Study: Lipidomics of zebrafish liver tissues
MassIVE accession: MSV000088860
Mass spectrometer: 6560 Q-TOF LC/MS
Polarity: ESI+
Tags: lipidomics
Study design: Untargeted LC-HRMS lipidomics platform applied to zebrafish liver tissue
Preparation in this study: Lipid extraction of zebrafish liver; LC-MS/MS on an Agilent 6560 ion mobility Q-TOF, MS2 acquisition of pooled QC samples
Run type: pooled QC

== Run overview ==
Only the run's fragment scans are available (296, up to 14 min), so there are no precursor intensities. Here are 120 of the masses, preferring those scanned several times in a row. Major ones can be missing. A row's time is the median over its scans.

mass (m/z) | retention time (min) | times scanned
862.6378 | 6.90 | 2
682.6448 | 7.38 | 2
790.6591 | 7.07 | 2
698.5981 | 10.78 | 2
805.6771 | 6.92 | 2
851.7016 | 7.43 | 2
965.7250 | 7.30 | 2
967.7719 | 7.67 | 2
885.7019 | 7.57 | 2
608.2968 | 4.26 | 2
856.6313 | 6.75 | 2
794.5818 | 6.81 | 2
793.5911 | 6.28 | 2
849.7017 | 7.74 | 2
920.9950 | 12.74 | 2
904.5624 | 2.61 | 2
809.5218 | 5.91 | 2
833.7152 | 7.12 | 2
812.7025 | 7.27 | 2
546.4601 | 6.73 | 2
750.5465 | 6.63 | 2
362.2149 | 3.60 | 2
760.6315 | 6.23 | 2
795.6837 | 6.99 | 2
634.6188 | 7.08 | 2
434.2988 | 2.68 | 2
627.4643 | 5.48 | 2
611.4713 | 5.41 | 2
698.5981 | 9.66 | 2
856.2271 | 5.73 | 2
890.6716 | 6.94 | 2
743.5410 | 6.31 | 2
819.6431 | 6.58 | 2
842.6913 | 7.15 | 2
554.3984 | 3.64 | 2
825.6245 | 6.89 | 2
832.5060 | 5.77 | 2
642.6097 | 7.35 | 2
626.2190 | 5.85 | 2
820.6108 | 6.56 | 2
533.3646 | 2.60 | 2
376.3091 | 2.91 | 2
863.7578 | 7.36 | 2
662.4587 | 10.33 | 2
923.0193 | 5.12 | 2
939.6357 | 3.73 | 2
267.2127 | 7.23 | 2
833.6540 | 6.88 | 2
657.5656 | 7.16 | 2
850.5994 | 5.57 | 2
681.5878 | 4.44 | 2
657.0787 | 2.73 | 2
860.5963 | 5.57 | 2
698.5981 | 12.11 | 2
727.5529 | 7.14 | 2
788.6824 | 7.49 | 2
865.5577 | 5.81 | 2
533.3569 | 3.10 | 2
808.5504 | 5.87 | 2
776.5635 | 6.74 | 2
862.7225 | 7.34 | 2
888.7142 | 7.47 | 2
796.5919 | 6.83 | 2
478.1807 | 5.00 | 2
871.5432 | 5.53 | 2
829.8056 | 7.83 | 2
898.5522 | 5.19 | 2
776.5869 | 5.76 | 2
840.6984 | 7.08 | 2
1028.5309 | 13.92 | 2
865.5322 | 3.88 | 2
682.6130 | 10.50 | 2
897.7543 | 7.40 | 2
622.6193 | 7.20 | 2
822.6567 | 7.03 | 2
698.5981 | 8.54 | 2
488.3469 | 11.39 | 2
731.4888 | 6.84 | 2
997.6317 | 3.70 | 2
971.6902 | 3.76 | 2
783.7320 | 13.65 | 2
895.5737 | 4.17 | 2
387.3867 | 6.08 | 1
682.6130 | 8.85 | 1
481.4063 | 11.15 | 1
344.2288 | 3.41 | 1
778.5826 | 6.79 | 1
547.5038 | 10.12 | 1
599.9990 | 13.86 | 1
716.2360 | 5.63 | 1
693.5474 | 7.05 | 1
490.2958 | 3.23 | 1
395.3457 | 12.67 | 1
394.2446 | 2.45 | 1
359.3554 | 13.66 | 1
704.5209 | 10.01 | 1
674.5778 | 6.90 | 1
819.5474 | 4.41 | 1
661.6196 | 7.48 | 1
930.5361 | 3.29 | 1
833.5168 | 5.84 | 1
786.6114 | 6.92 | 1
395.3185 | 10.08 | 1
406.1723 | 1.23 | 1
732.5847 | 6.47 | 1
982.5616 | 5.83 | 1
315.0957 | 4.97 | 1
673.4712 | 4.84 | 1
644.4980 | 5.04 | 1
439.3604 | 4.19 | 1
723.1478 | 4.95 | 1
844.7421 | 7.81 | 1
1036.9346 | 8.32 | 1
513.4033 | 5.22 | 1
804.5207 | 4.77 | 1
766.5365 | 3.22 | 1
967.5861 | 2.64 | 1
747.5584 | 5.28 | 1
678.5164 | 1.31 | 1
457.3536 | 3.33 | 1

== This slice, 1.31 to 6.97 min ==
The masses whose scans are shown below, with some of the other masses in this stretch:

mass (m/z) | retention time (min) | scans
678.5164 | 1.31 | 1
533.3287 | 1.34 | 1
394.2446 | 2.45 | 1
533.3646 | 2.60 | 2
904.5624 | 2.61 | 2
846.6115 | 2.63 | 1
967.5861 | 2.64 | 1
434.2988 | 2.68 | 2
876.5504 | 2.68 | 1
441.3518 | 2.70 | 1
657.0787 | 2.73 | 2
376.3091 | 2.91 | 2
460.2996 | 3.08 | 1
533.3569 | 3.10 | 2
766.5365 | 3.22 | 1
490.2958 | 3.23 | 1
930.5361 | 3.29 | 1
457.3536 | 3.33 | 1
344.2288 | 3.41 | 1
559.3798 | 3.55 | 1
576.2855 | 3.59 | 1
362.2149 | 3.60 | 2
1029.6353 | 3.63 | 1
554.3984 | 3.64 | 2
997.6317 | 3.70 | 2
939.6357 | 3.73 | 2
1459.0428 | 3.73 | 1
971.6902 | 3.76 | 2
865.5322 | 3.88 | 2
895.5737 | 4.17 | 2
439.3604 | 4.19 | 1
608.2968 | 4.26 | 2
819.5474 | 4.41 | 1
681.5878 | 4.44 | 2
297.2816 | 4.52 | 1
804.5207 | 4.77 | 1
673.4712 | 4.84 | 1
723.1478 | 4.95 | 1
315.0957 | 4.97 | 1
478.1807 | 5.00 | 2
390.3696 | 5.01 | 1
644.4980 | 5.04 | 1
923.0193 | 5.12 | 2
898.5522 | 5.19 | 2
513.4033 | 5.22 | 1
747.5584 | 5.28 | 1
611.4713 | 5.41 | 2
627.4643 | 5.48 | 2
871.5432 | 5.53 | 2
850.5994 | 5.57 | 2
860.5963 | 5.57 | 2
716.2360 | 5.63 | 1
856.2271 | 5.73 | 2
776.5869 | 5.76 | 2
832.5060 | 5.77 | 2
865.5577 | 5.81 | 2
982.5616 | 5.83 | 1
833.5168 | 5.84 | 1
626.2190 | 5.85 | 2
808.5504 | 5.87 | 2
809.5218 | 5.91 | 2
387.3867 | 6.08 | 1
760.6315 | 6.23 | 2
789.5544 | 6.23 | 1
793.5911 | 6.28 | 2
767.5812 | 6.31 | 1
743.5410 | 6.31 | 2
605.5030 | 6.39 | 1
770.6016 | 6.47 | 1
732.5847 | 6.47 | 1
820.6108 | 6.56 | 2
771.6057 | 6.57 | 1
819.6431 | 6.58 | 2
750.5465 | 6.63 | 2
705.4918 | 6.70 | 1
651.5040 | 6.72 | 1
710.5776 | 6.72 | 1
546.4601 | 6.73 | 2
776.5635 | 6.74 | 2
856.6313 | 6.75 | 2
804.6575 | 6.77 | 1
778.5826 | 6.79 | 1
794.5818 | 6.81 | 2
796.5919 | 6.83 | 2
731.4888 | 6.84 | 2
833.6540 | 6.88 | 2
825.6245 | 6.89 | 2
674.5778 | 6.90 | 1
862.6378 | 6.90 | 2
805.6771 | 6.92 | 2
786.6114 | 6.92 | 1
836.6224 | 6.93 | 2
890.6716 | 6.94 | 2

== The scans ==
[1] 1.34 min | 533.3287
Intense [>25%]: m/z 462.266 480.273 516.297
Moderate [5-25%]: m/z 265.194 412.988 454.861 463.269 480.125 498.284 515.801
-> [M+NH4]+ of C26H45NO7S; a weak lead is Taurocholic acid, CC(CCC(=O)NCCS(=O)(=O)O)C1CCC2C3C(O)CC4CC(O)CCC4(C)C3CC(O)C12C or something close to it. Confidence 0.67. Class: Steroids and steroid derivatives.
Candidates for C26H45NO7S [M+NH4]+, with the chance of each: Taurocholic acid, CC(CCC(=O)NCCS(=O)(=O)O)C1CCC2C3C(O)CC4CC(O)CCC4(C)C3CC(O)C12C: 0.20; CC(CCC(=O)NCCS(=O)(=O)O)C1CCC2C3C(O)CC4CC(O)CCC4(C)C3(O)CCC12C: 0.03; other: 0.77
Assigned peaks: 516.297 C26H46NO7S+; 462.266 C26H40NO4S+

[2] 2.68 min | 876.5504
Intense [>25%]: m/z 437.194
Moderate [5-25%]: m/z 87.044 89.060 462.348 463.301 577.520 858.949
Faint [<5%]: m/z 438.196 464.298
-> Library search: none. No formula scored well. Fragments with one fitting formula: 89.060 C4H9O2+, 87.044 C4H7O2+.

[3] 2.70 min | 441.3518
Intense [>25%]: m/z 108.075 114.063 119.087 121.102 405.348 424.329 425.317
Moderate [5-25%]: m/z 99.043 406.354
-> Tentative composition C28H45N2O2+.

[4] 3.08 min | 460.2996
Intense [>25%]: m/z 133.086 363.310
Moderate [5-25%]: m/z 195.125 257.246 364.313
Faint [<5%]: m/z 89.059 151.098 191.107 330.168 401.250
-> [M+NH4]+ of C20H42O8S; a weak lead is CCCCCCCCCCCCOCCOCCOCCOCCOS(=O)(=O)O or something close to it. Confidence 0.62. Class: Organic sulfuric acids and derivatives.
Assigned peaks: 363.310 C20H43O5+; 257.246 C16H33O2+; 195.125 C11H17NO2+•; 191.107 C12H15O2+; 133.086 C6H13O3+

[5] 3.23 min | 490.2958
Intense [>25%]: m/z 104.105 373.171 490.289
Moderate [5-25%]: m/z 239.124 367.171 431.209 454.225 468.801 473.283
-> Tentative composition C22H46NNaO7P+. A better scan would help confirm this.

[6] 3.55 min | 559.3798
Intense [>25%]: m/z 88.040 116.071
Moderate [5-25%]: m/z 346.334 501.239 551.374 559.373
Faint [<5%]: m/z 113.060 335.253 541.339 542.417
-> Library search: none. No formula scored well. Fragments with one fitting formula: 116.071 C5H10NO2+, 88.040 C3H6NO2+.

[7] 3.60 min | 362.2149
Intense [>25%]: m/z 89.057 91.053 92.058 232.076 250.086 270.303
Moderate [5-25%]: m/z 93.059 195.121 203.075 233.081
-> [M+H]+ of C24H27NO2; best candidate, uncertain: Octocrylene, CCCCC(CC)COC(=O)C(C#N)=C(c1ccccc1)c1ccccc1.

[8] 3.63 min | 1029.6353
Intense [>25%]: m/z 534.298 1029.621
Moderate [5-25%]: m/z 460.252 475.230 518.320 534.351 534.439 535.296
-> Tentative composition C48H100KN2O14P2+. Another ion of the same compound would help confirm this. Much of the strong signal is not assigned to this ion.

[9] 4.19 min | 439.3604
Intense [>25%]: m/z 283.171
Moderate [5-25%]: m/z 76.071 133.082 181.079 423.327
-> Tentative composition C30H47O2+. Confidence 0.84.
Assigned peaks: 423.327 C29H43O2+; 283.171 C19H23O2+

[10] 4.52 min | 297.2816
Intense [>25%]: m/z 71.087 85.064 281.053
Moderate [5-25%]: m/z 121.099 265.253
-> Tentatively the lipid FA 18:1 methyl ester (C19H36O2, [M+H]+). A better scan would help confirm this. Confidence 0.54.
Assigned peaks: 265.253 C18H33O+; 85.064 C5H9O+

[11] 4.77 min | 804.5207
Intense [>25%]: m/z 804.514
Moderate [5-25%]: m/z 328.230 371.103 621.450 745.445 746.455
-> Tentative composition C43H76NNaO9P+.
Assigned peaks: 804.514 C43H76NNaO9P+ (precursor); 745.445 C40H67NaO9P+

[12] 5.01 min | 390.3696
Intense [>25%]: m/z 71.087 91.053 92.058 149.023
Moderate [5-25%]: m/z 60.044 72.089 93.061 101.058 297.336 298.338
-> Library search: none. No formula scored well. Fragments with one fitting formula: 91.053 C7H7+, 60.044 C2H6NO+.

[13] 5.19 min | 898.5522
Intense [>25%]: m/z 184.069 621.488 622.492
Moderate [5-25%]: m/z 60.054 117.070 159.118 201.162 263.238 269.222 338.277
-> Lipid: PI 38:7 (C47H77O13P, [M+NH4]+). Only the total of carbons and double bonds is known.
Assigned peaks: 263.238 C18H31O+; 201.162 C15H21+; 117.070 C9H9+

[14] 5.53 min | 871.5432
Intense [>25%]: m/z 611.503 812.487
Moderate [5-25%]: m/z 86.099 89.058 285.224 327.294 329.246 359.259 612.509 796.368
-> Tentatively the lipid PI 37:5 (C46H79O13P, [M+H]+). Confidence 0.51.
Assigned peaks: 812.487 C43H73O12P+•; 359.259 C23H35O3+; 329.246 C22H33O2+

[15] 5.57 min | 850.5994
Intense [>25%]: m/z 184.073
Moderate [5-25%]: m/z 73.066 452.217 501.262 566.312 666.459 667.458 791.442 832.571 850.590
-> Likely the lipid PC 40:6;O (C48H84NO9P, [M+H]+). Confidence 0.81.
Assigned peaks: 850.590 C48H85NO9P+ (precursor); 667.458 C37H66NO7P+•; 501.262 C25H42O8P+; 452.217 C23H35NO6P+; 184.073 C5H15NO4P+; 73.066 C4H9O+

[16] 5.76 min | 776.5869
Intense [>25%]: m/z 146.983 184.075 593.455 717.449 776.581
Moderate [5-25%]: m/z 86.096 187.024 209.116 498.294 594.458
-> Tentatively the lipid PC 34:1;O (C42H82NO9P, [M+H]+). A better scan would help confirm this. Confidence 0.58.
Assigned peaks: 776.581 C42H83NO9P+ (precursor); 593.455 C32H66O7P+; 187.024 C7H7O6+; 184.075 C12H10NO+; 146.983 C4H4O4P+; 86.096 C5H12N+

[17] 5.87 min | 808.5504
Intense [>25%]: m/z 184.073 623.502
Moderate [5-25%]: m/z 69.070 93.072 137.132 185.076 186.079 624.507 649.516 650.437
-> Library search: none. No formula scored well. Fragments with one fitting formula: 137.132 C10H17+, 69.070 C5H9+.

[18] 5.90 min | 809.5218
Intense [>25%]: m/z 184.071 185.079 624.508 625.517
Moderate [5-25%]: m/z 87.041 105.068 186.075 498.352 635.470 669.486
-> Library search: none. No formula scored well.

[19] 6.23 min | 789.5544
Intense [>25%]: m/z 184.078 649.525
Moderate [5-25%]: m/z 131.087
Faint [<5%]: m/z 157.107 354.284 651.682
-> Tentative composition C46H78O8P+. Another ion of the same compound would help confirm this.

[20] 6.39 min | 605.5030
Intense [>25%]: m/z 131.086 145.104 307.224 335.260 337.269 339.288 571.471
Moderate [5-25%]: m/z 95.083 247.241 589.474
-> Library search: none. No formula scored well. Fragments with one fitting formula: 131.086 C10H11+.

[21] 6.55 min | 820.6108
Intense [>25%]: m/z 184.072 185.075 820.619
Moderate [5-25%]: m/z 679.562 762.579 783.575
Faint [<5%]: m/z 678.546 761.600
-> Tentatively the lipid PC 36:1;O2 (C44H86NO10P, [M+H]+). Confidence 0.69.
Assigned peaks: 679.562 C38H80O7P+; 678.546 C37H77NO7P+; 184.072 C5H15NO4P+

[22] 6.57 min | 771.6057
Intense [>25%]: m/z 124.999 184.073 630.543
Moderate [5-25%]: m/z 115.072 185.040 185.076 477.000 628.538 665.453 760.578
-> C43H84N2O7P+; most likely C43H83N2O7P as [M+H]+. No structure assigned. Confidence 0.77.
Assigned peaks: 630.543 C40H72NO4+; 184.073 C5H15NO4P+

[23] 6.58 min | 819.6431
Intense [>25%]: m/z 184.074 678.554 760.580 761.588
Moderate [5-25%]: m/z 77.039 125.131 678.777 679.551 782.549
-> Tentatively the lipid SM 43:6;O2 (C48H87N2O6P, [M+H]+). Confidence 0.63.
Assigned peaks: 761.588 C46H82O6P+; 760.580 C46H81O6P+•; 679.551 C40H76N2O4P+; 184.074 C5H15NO4P+; 77.039 C6H5+

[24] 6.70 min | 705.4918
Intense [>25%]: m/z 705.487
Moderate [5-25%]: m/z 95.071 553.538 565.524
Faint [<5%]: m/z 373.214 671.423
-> Tentative composition C43H70KO5+. Another ion of the same compound would help confirm this.

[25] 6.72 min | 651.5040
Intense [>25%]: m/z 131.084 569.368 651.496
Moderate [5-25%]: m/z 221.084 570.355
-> Tentative composition C40H68NaO5+. Another ion of the same compound would help confirm this.

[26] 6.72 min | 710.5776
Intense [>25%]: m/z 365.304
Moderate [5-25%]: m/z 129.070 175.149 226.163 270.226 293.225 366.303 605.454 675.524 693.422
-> Tentative composition C45H76NO5+.
Assigned peaks: 365.304 C23H41O3+; 293.225 C22H29+; 175.149 C13H19+; 129.070 C10H9+

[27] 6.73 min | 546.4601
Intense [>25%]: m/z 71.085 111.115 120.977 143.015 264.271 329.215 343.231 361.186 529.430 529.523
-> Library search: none. No formula scored well. Losses from the precursor: NH3 to 529.430. Fragments with one fitting formula: 71.085 C5H11+.

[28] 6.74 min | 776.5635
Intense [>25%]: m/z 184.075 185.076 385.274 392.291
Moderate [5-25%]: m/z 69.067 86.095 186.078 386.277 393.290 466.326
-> Composition C45H79NO7P+; not identified further. Confidence 0.99. Class: Glycerophospholipids.
Assigned peaks: 466.326 C23H49NO6P+; 392.291 C20H43NO4P+; 385.274 C25H37O3+; 184.075 C12H10NO+; 86.095 C5H12N+

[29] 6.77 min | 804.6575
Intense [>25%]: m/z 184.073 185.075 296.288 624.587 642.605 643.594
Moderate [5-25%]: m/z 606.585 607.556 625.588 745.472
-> [M+H]+ of PC 37:0, C45H90NO8P (rule-based lipid annotation).
Assigned peaks: 184.073 C5H15NO4P+

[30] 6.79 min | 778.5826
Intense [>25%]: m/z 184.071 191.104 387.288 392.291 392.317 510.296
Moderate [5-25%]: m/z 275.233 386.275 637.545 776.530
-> Composition C45H81NO7P+; not identified further. Confidence 0.98. Class: Glycerophospholipids.
Assigned peaks: 510.296 C27H45NO6P+; 392.317 C24H42NO3+; 392.291 C20H43NO4P+; 387.288 C25H39O3+

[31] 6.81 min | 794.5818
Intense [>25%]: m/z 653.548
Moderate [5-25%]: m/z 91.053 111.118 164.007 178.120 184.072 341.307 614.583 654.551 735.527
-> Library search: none. No formula scored well. Fragments with one fitting formula: 111.118 C8H15+.

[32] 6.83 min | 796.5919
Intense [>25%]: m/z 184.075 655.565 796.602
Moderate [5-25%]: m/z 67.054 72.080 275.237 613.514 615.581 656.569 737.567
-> Composition C45H83NO8P+; not identified further. Confidence 1.00. Class: Glycerophospholipids.
Assigned peaks: 737.567 C43H80NO6P+•; 655.565 C43H75O4+; 613.514 C40H69O4+; 275.237 C19H31O+; 184.075 C12H10NO+; 72.080 C4H10N+; 67.054 C5H7+

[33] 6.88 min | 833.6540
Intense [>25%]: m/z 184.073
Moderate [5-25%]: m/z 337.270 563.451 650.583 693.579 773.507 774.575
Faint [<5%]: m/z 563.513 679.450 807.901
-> Tentatively the lipid SM 44:6;O2 (C49H89N2O6P, [M+H]+). Confidence 0.59.
Assigned peaks: 774.575 C46H81NO6P+; 563.451 C30H64N2O5P+; 184.073 C5H15NO4P+

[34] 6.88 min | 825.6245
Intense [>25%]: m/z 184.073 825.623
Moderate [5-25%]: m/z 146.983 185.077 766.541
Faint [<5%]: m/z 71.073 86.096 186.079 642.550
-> Tentative composition C47H87NO8P+.

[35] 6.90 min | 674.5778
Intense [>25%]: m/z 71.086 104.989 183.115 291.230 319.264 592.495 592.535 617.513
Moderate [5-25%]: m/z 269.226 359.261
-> Tentative composition C42H76NO5+. A better scan would help confirm this. Confidence 0.78.
Assigned peaks: 617.513 C39H69O5+; 592.495 C36H66NO5+; 359.261 C26H33N+•; 319.264 C21H35O2+; 291.230 C19H31O2+; 269.226 C20H29+; 71.086 C5H11+

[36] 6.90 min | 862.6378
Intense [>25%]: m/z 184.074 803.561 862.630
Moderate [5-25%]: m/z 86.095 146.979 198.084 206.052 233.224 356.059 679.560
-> Tentatively the lipid PC 42:6 (C50H88NO8P, [M+H]+). Confidence 0.51.
Assigned peaks: 862.630 C50H89NO8P+ (precursor); 803.561 C47H80O8P+; 184.074 C5H15NO4P+; 86.095 C5H12N+

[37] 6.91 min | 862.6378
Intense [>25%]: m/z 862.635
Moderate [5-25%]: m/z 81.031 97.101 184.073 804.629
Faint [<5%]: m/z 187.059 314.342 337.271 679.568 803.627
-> Tentatively the lipid PC 42:6 (C50H88NO8P, [M+H]+). Confidence 0.51.
Assigned peaks: 862.635 C50H89NO8P+ (precursor); 314.342 C20H44NO+; 187.059 C8H11O5+; 184.073 C5H15NO4P+; 97.101 C7H13+

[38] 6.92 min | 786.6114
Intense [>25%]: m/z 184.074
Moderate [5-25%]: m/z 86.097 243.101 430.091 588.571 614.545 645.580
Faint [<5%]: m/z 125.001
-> [M+H]+ of PC 36:2, C44H84NO8P (rule-based lipid annotation). Only the total of carbons and double bonds is known.
Assigned peaks: 645.580 C42H77O4+; 588.571 C39H74NO2+; 184.074 C5H15NO4P+; 86.097 C5H12N+

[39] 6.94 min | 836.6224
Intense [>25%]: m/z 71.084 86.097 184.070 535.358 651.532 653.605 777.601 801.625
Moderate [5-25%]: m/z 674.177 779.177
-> Tentative composition C48H87NO8P+. Confidence 0.81. Class: Glycerophospholipids.
Assigned peaks: 777.601 C46H84NO6P+•; 653.605 C41H81O5+; 535.358 C31H52O5P+; 86.097 C5H12N+

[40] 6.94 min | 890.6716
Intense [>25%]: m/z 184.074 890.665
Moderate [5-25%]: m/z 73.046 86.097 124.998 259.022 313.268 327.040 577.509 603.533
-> phosphatidylcholine; PC 44:6; C52H92NO8P; [M+H]+.
Assigned peaks: 890.665 C52H93NO8P+ (precursor); 603.533 C39H71O4+; 327.040 C17H12O5P+; 184.074 C5H15NO4P+; 86.097 C5H12N+

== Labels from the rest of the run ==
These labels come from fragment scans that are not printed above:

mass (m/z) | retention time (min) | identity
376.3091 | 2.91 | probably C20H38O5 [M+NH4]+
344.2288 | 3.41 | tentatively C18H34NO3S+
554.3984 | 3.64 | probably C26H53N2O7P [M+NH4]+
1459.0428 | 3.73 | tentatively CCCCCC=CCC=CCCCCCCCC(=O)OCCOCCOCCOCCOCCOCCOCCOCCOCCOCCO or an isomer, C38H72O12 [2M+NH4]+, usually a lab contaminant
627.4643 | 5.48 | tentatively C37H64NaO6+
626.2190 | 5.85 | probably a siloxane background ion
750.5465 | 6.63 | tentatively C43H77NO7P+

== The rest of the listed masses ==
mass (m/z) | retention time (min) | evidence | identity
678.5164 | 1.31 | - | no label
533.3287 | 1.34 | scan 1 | tentatively Taurocholic acid or an isomer, C26H45NO7S [M+NH4]+
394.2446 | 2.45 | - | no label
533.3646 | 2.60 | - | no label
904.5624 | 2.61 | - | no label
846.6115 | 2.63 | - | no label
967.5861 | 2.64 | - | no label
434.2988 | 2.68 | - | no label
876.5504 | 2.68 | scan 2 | no label
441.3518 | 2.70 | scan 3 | tentatively C28H45N2O2+
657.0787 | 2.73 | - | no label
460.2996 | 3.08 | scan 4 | tentatively CCCCCCCCCCCCOCCOCCOCCOCCOS(=O)(=O)O or an isomer, C20H42O8S [M+NH4]+, usually a lab contaminant
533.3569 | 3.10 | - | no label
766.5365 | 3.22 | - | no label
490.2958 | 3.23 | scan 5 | tentatively C22H46NNaO7P+
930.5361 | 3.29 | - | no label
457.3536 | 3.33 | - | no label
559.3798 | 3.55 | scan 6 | no label
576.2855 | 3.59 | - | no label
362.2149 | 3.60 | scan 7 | tentatively Octocrylene, C24H27NO2 [M+H]+, usually a lab contaminant
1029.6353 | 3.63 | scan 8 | tentatively C48H100KN2O14P2+ (the spectrum may be mixed)
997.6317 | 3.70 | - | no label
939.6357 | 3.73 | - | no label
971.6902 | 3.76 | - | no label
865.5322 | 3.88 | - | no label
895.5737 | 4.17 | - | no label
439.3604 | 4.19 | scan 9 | tentatively C30H47O2+
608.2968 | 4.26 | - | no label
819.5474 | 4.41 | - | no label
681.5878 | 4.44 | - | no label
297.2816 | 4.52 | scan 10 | tentatively FA 18:1 methyl ester, C19H36O2 [M+H]+
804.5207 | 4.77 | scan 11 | tentatively C43H76NNaO9P+
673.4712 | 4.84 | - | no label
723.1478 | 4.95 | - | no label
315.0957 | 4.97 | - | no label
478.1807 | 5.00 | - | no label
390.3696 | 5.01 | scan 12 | no label
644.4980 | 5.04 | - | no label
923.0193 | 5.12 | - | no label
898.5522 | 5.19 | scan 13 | PI 38:7, C47H77O13P [M+NH4]+
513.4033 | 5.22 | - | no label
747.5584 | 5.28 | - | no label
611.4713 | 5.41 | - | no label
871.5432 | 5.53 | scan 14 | tentatively PI 37:5, C46H79O13P [M+H]+
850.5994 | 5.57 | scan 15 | likely PC 40:6;O, C48H84NO9P [M+H]+
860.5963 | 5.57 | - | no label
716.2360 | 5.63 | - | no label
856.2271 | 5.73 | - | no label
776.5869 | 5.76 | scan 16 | tentatively PC 34:1;O, C42H82NO9P [M+H]+
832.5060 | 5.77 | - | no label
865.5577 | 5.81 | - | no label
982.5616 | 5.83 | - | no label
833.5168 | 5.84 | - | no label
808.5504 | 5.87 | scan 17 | no label
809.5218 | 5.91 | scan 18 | no label
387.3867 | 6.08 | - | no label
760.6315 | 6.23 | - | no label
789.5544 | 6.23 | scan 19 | tentatively C46H78O8P+
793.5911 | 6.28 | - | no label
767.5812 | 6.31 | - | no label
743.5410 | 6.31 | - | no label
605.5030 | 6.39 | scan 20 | no label
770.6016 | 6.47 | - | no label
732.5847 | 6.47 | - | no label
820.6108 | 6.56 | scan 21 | tentatively PC 36:1;O2, C44H86NO10P [M+H]+
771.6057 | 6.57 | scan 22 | probably C43H83N2O7P [M+H]+
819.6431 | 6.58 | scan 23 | tentatively SM 43:6;O2, C48H87N2O6P [M+H]+
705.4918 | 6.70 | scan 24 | tentatively C43H70KO5+
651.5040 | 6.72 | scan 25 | tentatively C40H68NaO5+
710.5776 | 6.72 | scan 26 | tentatively C45H76NO5+
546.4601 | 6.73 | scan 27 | no label
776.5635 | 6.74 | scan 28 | C45H79NO7P+
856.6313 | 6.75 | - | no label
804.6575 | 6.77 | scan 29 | PC 37:0, C45H90NO8P [M+H]+
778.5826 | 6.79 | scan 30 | C45H81NO7P+
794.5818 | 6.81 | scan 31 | no label
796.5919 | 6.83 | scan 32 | C45H83NO8P+
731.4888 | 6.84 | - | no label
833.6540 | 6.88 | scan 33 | tentatively SM 44:6;O2, C49H89N2O6P [M+H]+
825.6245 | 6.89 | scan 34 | perhaps an isotope peak of C47H87NO8P+
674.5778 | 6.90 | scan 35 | tentatively C42H76NO5+
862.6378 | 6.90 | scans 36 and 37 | tentatively PC 42:6, C50H88NO8P [M+H]+
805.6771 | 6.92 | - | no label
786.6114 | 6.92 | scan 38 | PC 36:2, C44H84NO8P [M+H]+
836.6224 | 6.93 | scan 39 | tentatively C48H87NO8P+
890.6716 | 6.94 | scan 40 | PC 44:6, C52H92NO8P [M+H]+